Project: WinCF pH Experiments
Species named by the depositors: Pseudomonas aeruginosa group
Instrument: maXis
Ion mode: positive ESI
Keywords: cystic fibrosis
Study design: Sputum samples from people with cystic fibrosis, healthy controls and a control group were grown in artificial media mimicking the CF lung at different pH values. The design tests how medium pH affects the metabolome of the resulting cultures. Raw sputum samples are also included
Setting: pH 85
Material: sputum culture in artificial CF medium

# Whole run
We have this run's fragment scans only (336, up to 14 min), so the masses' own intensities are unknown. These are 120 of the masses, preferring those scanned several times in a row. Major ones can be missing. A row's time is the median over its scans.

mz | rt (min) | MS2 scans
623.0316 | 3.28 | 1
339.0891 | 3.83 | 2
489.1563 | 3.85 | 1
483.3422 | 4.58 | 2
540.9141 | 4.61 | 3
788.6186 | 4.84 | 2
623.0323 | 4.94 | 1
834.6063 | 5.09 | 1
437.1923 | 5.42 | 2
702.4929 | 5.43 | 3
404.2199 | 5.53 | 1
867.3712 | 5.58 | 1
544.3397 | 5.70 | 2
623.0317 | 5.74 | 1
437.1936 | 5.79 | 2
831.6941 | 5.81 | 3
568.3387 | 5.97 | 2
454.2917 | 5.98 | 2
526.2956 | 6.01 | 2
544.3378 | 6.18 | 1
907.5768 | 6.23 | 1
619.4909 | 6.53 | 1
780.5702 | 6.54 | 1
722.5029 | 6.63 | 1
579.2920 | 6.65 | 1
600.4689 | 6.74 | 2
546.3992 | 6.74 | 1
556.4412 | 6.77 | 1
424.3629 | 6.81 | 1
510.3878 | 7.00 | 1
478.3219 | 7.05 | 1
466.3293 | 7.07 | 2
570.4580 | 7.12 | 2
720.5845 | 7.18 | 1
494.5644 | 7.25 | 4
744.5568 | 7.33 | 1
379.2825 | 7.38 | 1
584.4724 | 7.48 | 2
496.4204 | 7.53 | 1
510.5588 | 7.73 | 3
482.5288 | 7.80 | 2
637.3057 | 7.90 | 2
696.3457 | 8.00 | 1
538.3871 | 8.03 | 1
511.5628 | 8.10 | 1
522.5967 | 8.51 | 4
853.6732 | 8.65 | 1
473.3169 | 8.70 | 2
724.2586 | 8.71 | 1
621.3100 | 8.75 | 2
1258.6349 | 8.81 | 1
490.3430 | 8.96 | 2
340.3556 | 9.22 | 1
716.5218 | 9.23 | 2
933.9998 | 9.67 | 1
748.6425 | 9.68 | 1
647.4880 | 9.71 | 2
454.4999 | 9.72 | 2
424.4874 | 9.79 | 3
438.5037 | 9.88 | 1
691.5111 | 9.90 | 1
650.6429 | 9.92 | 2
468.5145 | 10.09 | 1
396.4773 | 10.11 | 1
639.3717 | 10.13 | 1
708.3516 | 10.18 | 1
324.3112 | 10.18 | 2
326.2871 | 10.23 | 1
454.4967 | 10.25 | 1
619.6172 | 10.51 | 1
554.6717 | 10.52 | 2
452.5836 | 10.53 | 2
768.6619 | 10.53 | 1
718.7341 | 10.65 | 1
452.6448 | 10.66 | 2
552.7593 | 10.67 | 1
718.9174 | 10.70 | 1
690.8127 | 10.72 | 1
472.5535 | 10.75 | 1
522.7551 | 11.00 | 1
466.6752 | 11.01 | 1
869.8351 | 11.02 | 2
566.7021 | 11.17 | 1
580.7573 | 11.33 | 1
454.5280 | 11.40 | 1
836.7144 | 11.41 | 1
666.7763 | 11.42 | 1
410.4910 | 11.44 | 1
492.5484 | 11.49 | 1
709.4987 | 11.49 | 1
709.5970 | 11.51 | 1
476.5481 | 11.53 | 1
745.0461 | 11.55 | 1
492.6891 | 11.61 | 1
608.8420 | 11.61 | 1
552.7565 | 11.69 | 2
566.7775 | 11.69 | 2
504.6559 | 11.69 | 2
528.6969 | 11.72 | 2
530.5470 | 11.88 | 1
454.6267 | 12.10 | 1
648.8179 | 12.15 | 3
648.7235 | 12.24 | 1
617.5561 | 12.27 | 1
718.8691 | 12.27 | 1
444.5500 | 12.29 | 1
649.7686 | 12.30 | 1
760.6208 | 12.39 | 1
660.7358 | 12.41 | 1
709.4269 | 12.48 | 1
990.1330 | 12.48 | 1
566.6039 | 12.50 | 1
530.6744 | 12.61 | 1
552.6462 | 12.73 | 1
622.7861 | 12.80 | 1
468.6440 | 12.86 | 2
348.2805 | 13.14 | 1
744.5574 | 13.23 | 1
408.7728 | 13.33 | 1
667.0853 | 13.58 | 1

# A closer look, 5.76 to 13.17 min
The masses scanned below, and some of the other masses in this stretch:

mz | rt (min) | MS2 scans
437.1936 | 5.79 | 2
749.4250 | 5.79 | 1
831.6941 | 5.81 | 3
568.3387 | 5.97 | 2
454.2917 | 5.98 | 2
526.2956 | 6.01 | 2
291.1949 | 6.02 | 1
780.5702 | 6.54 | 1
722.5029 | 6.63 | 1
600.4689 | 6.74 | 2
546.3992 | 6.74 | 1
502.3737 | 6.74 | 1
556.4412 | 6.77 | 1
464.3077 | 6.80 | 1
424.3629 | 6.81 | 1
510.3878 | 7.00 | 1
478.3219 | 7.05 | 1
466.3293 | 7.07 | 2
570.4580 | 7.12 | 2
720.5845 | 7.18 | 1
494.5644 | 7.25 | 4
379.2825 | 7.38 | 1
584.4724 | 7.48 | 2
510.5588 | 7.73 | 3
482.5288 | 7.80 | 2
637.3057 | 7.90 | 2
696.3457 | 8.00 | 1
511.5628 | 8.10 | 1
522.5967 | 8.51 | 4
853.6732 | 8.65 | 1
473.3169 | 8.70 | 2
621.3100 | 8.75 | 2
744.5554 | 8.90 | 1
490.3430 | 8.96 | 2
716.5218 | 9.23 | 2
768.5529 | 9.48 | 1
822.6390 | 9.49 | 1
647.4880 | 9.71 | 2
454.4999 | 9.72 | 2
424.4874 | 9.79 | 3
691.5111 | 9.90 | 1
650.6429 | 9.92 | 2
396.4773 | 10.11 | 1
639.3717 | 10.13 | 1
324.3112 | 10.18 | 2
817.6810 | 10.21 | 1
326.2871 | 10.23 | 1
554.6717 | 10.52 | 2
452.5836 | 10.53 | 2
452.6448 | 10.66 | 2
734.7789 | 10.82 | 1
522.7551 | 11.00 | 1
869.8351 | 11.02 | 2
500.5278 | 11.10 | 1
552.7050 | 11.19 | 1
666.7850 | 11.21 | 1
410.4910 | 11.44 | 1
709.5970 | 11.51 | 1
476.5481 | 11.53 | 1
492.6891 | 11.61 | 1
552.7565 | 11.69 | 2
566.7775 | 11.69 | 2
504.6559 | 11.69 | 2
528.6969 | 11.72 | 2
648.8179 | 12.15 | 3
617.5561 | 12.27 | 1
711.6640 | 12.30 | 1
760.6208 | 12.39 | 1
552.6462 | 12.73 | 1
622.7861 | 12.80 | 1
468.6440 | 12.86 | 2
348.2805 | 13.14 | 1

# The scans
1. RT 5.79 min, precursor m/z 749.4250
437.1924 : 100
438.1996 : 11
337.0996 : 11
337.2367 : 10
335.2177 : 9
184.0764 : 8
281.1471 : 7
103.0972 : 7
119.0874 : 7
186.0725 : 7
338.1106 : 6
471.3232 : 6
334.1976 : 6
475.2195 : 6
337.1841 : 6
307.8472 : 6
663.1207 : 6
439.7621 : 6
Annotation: Low-mass fragments fit 103.0972 C3H11N4+.

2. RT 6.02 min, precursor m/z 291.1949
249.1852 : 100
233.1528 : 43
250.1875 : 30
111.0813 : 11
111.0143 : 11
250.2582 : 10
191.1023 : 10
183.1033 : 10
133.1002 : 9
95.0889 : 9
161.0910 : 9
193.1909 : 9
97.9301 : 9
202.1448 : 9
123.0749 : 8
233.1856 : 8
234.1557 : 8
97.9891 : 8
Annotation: Ion formula C18H27O3+; adduct and structure open.
Peaks: 249.1852 C16H25O2+ loss of C2H2O; 233.1528 C15H21O2+ loss of C3H6O; 133.1002 C10H13+; 111.0813 C7H11O+

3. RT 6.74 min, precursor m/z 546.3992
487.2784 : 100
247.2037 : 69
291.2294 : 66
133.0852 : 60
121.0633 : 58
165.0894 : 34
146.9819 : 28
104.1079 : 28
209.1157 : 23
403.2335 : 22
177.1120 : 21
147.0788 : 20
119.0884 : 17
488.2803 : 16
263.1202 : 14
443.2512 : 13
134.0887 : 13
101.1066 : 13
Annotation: Ion formula C29H56NO8+; adduct and structure open. A better scan would help confirm this.

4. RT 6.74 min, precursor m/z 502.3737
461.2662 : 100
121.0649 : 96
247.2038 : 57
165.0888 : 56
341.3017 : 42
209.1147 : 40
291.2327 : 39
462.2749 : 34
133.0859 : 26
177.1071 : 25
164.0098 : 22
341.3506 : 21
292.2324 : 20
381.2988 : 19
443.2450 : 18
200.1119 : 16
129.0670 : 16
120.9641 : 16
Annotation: Tentative composition C27H52NO7+. Some main peaks are unassigned, so the spectrum may be mixed.

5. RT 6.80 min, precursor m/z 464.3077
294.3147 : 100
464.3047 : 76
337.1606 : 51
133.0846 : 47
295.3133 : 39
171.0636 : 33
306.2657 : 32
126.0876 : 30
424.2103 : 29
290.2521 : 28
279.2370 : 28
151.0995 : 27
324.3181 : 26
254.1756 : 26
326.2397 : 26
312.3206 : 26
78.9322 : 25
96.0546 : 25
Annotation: Tentative composition C20H42N5O7+.
Peaks: 464.3047 C20H42N5O7+ (precursor); 326.2397 C12H32N5O5+; 306.2657 C17H32N5+; 279.2370 C12H31N4O3+; 254.1756 C14H24NO3+; 171.0636 C6H9N3O3+•; 151.0995 C9H13NO+•; 96.0546 C4H6N3+
Structure candidates for C20H41N5O7 [M+H]+, most likely first: gentamycin C2, CNC1C(O)C(OC2C(N)CC(N)C(OC3OC(C(C)N)CCC3N)C2O)OCC1(C)O, p=46%; other, p=54%

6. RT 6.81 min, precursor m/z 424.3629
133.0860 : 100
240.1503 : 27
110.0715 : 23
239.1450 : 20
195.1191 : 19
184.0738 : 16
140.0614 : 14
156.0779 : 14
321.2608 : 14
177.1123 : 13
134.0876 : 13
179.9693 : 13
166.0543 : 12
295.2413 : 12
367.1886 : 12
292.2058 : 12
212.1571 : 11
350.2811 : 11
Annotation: Tentatively Laureth-5, CCCCCCCCCCCCOCCOCCOCCOCCOCCO or a related isomer (C22H46O6, [M+NH4]+).

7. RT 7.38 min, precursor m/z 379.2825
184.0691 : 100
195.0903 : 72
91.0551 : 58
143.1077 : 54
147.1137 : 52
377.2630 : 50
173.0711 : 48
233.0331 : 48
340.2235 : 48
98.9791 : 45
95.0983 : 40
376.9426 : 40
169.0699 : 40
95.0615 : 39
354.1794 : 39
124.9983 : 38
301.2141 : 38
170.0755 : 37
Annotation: Low-mass fragments fit 91.0551 C7H7+.

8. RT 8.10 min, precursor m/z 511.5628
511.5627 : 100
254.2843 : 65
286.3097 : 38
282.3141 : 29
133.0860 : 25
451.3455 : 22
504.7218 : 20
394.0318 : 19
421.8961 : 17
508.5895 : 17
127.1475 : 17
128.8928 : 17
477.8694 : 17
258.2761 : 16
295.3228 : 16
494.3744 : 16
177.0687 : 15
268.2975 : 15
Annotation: Low-mass fragments fit 127.1475 C9H19+.

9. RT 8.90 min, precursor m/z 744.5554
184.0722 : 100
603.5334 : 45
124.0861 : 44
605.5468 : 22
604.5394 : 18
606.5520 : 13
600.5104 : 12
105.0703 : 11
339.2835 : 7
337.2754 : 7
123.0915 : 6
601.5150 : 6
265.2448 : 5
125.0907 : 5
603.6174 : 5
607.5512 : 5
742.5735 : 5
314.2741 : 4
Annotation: Ion formula C41H79NO8P+; adduct and structure open. Class: Glycerophospholipids.
Peaks: 605.5468 C39H73O4+; 603.5334 C39H71O4+; 601.5150 C39H69O4+; 600.5104 C35H71NO4P+; 184.0722 C5H15NO4P+; 105.0703 C8H9+

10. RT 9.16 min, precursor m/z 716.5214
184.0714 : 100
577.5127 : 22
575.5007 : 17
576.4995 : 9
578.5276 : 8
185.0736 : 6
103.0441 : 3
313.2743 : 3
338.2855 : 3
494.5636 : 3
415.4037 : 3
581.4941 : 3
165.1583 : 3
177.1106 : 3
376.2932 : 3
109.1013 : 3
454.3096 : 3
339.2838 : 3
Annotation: Ion formula C39H75NO8P+; adduct and structure open.

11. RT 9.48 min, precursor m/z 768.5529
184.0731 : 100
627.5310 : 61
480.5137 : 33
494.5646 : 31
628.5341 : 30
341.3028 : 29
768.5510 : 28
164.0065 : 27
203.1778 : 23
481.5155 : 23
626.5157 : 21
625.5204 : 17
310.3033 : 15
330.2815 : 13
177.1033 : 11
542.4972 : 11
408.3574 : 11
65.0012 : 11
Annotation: Ion formula C43H79NO8P+; adduct and structure open.
Peaks: 768.5510 C43H79NO8P+ (precursor); 627.5310 C41H71O4+; 626.5157 C40H68NO4+; 625.5204 C41H69O4+; 494.5646 C34H72N+; 480.5137 C32H66NO+; 408.3574 C22H51NO3P+; 341.3028 C21H41O3+; 184.0731 C5H15NO4P+; 65.0012 C4HO+

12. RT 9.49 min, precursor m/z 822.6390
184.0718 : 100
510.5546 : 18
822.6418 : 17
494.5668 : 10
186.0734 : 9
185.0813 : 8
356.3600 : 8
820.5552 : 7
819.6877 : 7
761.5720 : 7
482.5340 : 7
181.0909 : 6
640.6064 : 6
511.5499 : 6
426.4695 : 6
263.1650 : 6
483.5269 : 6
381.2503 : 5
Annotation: Ion formula C48H89NO7P+; adduct and structure open.
Peaks: 822.6418 C48H89NO7P+ (precursor); 494.5668 C34H72N+; 263.1650 C16H23O3+; 185.0813 C9H13O4+

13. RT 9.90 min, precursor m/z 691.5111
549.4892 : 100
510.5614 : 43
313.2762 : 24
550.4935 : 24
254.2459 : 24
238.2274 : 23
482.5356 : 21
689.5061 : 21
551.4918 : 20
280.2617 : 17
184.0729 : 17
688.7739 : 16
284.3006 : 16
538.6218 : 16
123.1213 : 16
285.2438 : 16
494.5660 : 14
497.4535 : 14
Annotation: Tentative composition C39H72NaO8+. This spectrum alone may not be enough to confirm it.

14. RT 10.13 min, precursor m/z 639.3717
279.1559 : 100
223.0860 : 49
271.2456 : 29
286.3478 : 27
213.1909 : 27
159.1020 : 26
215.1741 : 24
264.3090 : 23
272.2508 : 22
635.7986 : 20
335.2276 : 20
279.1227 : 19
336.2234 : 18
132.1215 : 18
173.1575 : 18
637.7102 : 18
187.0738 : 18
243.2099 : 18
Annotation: Low-mass fragments fit 159.1020 C8H15O3+.

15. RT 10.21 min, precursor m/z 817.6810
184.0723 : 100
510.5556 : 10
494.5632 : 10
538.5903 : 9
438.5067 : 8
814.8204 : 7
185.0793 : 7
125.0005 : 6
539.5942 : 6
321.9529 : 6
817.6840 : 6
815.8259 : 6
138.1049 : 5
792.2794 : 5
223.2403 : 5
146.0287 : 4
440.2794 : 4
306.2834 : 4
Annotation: Tentative composition C46H94N2O7P+.
Peaks: 817.6840 C46H94N2O7P+ (precursor); 538.5903 C36H76NO+; 494.5632 C34H72N+; 223.2403 C16H31+; 184.0723 C5H15NO4P+; 125.0005 C2H6O4P+

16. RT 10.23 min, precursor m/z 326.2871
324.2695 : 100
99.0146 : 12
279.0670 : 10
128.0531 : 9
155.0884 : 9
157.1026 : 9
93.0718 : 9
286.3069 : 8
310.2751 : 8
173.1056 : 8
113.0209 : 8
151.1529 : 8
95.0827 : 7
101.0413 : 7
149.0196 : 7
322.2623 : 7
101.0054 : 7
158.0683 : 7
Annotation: Unknown.

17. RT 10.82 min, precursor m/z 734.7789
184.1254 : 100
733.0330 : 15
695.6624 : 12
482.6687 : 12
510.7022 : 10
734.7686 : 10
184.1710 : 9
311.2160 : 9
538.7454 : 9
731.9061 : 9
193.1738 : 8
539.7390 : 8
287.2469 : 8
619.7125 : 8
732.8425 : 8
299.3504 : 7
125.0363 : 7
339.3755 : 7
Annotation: Not annotated.

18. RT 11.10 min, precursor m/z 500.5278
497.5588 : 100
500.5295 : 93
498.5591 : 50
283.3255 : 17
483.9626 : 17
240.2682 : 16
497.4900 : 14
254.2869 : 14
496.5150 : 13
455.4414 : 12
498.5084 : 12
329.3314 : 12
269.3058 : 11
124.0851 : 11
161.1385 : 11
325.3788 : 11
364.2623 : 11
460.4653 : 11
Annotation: Low-mass fragments fit 161.1385 C6H17N4O+.

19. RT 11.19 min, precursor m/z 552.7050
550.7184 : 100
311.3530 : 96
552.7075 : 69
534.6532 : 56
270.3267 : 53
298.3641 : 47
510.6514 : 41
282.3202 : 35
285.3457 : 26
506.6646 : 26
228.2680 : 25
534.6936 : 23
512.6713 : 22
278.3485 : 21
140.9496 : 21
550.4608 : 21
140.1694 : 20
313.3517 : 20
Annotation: Losses from the precursor: H2O to 534.6936, C2H6O to 506.6646.

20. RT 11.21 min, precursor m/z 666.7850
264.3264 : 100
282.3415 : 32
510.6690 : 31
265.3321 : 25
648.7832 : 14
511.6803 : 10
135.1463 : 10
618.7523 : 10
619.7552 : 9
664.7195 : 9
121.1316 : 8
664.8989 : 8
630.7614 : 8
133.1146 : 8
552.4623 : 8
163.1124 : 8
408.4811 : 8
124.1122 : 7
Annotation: Low-mass fragments fit 163.1124 C11H15O+, 124.1122 C8H14N+.

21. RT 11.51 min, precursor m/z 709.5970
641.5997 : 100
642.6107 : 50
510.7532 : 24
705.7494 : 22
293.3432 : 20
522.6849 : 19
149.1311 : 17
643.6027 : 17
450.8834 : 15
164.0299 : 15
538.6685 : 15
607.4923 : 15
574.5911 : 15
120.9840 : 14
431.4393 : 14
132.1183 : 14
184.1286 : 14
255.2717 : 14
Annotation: Not annotated.

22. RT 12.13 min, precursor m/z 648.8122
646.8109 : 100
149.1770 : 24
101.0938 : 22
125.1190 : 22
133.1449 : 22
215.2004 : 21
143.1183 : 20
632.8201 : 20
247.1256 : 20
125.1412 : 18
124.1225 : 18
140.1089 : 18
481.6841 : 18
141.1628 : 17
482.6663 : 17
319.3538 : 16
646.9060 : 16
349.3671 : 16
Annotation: Low-mass fragments fit 143.1183 C7H15N2O+, 141.1628 C10H21+, 133.1449 C5H17N4+.

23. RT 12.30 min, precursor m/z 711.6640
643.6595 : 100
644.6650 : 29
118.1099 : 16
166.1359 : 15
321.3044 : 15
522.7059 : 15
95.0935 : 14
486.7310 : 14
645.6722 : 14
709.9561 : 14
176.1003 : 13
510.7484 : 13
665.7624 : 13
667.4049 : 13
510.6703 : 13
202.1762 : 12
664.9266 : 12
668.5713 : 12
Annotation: No annotation.

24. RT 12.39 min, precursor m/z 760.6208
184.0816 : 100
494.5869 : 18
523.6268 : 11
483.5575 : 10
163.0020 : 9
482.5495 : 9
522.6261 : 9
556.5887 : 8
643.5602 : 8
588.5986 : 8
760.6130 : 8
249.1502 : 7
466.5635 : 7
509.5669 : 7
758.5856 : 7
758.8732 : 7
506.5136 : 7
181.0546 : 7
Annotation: Tentative composition C43H87NO7P+.

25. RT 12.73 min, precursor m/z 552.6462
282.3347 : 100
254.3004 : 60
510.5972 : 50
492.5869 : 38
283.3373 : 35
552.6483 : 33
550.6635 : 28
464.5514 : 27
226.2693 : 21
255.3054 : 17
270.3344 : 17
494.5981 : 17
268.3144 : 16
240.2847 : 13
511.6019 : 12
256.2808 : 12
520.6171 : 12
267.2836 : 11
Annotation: Losses from the precursor: CH4O to 520.6171, C3H6 to 510.5972.

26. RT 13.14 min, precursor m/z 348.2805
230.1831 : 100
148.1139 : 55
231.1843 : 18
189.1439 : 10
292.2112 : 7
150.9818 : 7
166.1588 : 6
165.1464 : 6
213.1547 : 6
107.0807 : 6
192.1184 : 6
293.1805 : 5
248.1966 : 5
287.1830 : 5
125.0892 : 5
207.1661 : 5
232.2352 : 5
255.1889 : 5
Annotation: Low-mass fragments fit 107.0807 C3H11N2O2+.

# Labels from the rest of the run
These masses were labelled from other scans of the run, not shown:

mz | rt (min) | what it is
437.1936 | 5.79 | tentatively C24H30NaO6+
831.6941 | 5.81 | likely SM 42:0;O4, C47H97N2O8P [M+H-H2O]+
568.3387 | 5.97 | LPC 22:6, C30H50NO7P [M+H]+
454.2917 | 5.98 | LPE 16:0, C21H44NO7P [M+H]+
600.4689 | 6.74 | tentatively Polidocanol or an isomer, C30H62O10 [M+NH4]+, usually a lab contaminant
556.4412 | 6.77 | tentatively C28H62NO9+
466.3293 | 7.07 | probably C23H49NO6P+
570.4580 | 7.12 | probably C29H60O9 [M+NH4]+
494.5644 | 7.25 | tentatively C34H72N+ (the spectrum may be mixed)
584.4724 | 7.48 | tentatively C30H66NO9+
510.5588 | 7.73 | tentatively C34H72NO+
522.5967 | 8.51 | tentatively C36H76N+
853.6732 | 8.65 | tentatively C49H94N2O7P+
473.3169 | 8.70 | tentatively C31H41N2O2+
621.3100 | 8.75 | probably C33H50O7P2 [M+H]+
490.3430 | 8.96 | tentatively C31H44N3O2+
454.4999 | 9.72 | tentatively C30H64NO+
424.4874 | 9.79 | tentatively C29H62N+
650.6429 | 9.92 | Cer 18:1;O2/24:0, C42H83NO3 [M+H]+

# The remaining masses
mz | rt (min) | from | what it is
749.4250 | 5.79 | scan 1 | unlabelled
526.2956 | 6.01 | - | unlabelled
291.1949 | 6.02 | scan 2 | C18H27O3+
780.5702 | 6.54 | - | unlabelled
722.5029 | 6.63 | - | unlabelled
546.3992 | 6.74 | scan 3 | probably C29H56NO8+
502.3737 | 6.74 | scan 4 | tentatively C27H52NO7+ (the spectrum may be mixed)
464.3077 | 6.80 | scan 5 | tentatively C20H42N5O7+
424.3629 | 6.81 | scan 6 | tentatively Laureth-5 or an isomer, C22H46O6 [M+NH4]+, usually a lab contaminant
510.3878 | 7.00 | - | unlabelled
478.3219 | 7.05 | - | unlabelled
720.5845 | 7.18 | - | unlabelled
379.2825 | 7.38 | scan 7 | unlabelled
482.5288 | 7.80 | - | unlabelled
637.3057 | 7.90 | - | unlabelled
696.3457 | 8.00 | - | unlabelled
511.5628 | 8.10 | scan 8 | unlabelled
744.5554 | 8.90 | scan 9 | C41H79NO8P+
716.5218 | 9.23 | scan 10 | probably C39H75NO8P+
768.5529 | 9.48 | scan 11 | C43H79NO8P+
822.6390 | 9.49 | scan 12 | C48H89NO7P+
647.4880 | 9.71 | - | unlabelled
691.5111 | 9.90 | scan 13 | tentatively C39H72NaO8+
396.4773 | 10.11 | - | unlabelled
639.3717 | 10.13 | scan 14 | unlabelled
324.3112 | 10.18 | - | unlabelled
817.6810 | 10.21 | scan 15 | tentatively C46H94N2O7P+
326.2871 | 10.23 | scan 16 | unlabelled
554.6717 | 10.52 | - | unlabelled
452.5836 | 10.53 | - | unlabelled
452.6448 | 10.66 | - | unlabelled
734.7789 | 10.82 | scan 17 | unlabelled
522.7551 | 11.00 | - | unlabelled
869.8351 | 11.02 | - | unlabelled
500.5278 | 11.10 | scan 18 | unlabelled
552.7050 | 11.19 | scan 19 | unlabelled
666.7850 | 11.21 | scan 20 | unlabelled
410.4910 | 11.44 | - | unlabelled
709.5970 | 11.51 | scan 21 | unlabelled
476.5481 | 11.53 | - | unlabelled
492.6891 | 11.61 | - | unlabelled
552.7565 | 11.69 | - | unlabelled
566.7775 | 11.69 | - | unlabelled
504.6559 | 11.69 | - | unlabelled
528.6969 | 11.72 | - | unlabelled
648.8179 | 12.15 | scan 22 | unlabelled
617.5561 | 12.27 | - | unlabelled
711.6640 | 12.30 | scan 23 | unlabelled
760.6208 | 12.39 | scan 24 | tentatively C43H87NO7P+
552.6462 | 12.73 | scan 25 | unlabelled
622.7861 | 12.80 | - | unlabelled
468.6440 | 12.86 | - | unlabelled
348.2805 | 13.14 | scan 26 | unlabelled